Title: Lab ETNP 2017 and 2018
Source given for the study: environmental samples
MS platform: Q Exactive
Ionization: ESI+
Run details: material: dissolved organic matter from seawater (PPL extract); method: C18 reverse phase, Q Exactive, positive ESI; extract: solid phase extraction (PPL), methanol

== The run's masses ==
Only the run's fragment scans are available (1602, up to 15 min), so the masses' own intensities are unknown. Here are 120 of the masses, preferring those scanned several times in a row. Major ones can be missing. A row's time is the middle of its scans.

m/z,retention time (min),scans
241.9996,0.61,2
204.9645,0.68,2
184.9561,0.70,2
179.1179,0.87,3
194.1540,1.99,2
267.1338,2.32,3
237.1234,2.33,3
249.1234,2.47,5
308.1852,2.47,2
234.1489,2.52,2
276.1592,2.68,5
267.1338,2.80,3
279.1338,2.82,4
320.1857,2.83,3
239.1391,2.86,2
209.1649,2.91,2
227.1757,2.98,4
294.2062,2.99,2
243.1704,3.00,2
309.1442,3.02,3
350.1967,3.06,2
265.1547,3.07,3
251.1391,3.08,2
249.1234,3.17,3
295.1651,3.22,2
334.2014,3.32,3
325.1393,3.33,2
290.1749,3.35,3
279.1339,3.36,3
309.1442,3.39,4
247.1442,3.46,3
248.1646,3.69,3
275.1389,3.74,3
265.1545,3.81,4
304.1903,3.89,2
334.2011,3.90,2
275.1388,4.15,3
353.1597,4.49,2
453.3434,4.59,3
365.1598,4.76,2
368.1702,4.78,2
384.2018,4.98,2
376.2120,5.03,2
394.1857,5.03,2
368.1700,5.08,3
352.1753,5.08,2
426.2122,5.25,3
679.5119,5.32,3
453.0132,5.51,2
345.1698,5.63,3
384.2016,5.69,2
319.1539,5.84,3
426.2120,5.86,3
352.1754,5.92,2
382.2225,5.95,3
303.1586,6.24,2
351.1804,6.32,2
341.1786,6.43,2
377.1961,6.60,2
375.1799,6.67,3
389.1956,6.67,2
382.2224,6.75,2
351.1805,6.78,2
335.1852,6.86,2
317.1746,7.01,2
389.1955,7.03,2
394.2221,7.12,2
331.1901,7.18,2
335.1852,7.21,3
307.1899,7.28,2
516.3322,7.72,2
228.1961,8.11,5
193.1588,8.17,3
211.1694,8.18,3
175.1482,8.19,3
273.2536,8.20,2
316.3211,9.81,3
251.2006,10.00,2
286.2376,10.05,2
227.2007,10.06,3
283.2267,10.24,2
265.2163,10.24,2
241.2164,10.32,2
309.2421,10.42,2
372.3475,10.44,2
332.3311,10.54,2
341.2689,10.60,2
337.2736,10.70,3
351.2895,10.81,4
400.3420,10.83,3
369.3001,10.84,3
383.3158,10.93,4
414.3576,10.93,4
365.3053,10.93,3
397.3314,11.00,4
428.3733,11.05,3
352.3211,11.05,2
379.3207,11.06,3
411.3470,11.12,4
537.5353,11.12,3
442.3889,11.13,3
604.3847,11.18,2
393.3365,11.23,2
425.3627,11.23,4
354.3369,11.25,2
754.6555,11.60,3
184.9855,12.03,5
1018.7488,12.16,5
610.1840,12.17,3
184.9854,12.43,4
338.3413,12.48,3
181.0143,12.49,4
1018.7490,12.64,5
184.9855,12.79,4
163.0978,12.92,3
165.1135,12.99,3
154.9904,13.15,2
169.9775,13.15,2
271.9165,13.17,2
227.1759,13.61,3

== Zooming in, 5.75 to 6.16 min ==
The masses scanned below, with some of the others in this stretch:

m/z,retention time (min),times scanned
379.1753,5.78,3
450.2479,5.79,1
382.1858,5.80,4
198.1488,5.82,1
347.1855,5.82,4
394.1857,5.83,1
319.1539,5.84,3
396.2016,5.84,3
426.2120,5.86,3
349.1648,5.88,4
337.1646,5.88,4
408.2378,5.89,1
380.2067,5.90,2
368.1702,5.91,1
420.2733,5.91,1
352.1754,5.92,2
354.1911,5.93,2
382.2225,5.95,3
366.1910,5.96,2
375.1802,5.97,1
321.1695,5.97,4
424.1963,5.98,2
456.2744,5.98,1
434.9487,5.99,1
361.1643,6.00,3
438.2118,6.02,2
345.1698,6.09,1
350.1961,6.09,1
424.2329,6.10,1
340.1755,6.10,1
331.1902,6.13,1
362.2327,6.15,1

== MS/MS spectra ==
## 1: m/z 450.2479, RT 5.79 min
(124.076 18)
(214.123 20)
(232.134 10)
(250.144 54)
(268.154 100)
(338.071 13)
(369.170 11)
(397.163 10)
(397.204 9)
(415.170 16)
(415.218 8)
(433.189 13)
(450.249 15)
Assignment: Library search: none. Tentative formulas, best first: C24H36NO7+, score 0.14. By mass alone: 124.076 C7H10NO+.

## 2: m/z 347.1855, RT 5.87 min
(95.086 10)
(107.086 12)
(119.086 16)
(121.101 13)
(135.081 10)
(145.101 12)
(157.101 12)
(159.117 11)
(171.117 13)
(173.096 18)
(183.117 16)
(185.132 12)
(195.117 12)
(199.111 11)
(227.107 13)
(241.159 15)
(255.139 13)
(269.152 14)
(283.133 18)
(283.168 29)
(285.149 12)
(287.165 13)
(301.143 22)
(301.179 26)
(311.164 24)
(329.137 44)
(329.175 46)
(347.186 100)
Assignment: Ion formula C20H27O5+; adduct and structure open.

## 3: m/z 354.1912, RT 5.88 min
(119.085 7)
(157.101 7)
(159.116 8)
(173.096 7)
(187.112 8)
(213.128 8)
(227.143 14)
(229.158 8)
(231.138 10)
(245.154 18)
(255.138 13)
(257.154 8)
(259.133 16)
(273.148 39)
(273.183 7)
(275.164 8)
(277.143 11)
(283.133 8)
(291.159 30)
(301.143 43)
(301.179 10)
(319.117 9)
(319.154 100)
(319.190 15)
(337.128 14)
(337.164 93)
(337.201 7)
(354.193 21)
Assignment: Ion C18H28NO6+, likely [M+NH4]+ of C18H24O6; structure open.

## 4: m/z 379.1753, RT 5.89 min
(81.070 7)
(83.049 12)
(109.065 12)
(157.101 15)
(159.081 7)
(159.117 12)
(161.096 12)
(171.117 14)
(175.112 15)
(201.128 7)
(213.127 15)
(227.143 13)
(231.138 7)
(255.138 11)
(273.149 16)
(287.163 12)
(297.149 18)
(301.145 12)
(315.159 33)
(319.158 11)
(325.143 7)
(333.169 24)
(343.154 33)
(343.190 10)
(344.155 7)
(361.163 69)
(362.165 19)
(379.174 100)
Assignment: Ion formula C20H27O7+; adduct and structure open.

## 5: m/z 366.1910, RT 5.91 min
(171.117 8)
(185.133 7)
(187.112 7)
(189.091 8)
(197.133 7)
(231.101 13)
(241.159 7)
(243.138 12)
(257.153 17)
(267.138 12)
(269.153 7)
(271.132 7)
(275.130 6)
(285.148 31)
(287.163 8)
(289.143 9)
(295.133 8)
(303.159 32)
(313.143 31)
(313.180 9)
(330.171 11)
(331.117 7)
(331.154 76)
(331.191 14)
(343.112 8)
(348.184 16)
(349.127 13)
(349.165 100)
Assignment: Ion formula C19H28NO6+; adduct and structure open.

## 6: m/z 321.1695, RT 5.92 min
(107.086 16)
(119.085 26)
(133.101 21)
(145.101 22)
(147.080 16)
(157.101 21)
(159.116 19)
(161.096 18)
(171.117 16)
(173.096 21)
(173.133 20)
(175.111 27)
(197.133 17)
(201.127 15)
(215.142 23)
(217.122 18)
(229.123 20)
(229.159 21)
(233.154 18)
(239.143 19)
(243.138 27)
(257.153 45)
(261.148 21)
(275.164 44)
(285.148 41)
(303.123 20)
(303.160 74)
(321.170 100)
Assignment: Ion C18H25O5+, likely [M+H]+ of C18H24O5; structure open.

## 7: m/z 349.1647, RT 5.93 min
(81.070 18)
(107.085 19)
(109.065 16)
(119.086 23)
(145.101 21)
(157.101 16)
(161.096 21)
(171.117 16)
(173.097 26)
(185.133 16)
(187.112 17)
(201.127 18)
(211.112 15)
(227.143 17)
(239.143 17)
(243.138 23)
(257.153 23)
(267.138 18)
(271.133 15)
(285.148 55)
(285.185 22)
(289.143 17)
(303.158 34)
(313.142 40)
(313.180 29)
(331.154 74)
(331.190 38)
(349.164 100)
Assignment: Ion formula C19H25O6+; adduct and structure open.

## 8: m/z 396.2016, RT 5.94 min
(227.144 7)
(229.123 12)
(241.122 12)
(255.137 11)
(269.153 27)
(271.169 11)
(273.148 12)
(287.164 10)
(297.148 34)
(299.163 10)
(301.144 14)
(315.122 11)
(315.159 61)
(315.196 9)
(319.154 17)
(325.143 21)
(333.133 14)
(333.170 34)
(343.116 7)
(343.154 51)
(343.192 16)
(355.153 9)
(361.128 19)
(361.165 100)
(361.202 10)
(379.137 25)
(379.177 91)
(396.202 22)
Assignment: Ion C20H30NO7+, likely [M+NH4]+ of C20H26O7; structure open.

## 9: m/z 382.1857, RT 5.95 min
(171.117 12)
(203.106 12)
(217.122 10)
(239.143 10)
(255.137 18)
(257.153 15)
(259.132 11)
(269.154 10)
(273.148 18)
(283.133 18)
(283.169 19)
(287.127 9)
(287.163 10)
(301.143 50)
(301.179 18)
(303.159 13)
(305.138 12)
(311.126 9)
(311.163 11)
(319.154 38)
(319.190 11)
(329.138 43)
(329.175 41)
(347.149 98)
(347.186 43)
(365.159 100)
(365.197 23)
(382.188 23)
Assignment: Ion C19H28NO7+, likely [M+NH4]+ of C19H24O7; structure open.

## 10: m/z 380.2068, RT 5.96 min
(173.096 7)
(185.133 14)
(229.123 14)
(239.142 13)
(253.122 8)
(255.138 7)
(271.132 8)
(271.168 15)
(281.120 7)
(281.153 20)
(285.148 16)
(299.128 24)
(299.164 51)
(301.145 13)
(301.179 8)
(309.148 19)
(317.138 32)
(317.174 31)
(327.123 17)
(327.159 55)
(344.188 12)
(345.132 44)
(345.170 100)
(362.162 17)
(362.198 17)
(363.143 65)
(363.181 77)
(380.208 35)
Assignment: Ion C20H30NO6+, likely [M+NH4]+ of C20H26O6; structure open.

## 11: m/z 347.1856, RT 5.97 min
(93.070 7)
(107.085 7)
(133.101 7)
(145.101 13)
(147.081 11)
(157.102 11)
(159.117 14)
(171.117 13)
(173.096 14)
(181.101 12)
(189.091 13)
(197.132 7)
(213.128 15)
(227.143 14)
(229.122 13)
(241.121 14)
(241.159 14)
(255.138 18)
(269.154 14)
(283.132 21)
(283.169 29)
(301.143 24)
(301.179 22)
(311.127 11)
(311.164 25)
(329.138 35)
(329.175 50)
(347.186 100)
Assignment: Ion formula C20H27O5+; adduct and structure open.

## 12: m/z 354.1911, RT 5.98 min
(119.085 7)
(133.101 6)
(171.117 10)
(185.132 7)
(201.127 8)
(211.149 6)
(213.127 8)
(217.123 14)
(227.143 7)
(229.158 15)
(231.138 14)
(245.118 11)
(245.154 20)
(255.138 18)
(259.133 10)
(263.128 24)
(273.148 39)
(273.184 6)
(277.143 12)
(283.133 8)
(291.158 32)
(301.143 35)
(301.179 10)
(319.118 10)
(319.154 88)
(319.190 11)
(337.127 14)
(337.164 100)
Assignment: Ion C18H28NO6+, likely [M+NH4]+ of C18H24O6; structure open.

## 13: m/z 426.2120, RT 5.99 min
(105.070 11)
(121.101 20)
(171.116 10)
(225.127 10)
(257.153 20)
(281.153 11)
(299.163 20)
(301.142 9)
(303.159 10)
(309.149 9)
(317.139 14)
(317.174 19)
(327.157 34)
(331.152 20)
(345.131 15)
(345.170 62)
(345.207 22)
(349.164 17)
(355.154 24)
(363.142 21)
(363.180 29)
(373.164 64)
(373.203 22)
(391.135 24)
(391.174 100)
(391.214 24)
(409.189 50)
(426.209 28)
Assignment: Ion C21H32NO8+, likely [M+NH4]+ of C21H28O8; structure open.

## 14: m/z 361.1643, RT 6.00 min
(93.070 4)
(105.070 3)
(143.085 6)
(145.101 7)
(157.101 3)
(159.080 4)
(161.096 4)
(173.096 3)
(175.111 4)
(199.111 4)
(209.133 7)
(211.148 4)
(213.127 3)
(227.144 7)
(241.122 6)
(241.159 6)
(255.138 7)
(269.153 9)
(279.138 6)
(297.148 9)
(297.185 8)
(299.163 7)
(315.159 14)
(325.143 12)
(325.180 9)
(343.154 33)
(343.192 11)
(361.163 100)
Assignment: Ion formula C20H25O6+; adduct and structure open.

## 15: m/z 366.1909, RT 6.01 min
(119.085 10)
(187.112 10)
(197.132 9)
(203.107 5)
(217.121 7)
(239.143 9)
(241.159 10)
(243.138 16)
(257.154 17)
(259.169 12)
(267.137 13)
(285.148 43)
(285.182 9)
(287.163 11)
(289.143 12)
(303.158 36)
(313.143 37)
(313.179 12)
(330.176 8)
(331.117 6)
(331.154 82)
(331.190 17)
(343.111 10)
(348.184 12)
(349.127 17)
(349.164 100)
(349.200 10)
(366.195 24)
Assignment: Ion formula C19H28NO6+; adduct and structure open.

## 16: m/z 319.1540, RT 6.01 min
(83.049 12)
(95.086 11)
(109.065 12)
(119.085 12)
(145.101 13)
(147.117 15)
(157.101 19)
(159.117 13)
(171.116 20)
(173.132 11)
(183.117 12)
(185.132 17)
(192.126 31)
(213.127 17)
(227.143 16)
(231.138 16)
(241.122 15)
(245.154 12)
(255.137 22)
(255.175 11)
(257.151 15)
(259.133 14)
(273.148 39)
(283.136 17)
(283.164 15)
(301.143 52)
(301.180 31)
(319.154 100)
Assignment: Ion formula C18H23O5+; adduct and structure open. May be an in-source fragment.

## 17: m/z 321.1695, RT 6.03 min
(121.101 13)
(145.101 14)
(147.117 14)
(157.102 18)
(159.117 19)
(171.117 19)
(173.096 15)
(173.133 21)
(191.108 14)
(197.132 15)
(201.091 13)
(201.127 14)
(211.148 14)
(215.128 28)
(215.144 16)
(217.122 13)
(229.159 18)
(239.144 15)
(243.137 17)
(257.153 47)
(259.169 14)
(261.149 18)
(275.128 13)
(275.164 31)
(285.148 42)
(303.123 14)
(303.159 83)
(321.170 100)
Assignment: Ion formula C18H25O5+; adduct and structure open.

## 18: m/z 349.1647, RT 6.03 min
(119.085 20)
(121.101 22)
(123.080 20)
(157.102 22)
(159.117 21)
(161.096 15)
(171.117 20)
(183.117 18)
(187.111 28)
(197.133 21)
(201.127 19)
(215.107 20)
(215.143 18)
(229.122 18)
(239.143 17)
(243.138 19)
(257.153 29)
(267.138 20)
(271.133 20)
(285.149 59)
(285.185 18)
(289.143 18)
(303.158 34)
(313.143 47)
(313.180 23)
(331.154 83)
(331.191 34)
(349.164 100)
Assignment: Ion formula C19H25O6+; adduct and structure open.

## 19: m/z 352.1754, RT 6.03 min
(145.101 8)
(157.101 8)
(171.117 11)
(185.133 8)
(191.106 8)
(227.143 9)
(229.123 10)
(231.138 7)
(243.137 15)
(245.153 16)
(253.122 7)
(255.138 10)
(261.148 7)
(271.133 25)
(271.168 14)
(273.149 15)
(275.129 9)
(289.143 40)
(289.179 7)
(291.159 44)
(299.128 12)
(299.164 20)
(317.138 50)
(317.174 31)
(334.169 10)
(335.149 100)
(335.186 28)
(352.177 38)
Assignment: Ion C18H26NO6+, likely [M+NH4]+ of C18H22O6; structure open.

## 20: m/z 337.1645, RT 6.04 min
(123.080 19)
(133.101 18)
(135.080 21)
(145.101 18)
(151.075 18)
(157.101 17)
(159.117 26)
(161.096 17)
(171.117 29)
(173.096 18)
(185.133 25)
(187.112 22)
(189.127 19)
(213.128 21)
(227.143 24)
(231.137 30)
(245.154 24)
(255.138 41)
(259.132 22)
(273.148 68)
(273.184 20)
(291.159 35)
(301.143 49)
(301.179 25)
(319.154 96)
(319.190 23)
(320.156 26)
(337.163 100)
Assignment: Ion formula C18H25O6+; adduct and structure open.

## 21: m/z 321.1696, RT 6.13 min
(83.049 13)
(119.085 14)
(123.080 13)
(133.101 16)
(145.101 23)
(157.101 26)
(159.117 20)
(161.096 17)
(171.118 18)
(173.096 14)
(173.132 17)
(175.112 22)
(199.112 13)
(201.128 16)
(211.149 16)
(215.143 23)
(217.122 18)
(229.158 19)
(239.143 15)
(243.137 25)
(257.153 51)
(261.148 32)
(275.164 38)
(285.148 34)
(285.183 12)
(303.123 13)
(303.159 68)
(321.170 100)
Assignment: Ion C18H25O5+, likely [M+H]+ of C18H24O5; structure open.

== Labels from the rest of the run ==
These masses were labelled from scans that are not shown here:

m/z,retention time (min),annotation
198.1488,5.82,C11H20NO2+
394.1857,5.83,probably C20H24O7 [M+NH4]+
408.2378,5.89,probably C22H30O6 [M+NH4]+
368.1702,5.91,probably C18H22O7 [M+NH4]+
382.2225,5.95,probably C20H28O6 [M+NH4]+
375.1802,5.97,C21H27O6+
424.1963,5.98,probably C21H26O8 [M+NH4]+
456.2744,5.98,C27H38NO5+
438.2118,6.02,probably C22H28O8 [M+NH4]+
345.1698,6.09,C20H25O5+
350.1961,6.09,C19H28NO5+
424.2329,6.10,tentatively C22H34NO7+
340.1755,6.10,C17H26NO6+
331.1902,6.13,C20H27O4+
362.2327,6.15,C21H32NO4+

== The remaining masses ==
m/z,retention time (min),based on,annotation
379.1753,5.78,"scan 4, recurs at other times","C20H27O7+ (perhaps background, or a peak's tail)"
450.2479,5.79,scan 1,not assigned
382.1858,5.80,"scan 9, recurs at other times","probably C19H24O7 [M+NH4]+ (perhaps background, or a peak's tail)"
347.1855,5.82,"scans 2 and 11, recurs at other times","C20H27O5+ (perhaps background, or a peak's tail)"
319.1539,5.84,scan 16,C18H23O5+
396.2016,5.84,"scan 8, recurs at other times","probably C20H26O7 [M+NH4]+ (perhaps background, or a peak's tail)"
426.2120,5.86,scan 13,probably C21H28O8 [M+NH4]+
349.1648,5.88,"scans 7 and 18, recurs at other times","C19H25O6+ (perhaps background, or a peak's tail)"
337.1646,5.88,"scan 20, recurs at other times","C18H25O6+ (perhaps background, or a peak's tail)"
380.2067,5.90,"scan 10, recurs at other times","probably C20H26O6 [M+NH4]+ (perhaps background, or a peak's tail)"
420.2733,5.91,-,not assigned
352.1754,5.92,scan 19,probably C18H22O6 [M+NH4]+
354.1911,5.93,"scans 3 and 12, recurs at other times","probably C18H24O6 [M+NH4]+ (perhaps background, or a peak's tail)"
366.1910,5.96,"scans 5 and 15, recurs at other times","C19H28NO6+ (perhaps background, or a peak's tail)"
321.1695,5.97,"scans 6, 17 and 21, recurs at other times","probably C18H24O5 [M+H]+ (perhaps background, or a peak's tail)"
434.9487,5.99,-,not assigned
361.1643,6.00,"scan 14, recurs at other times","C20H25O6+ (perhaps background, or a peak's tail)"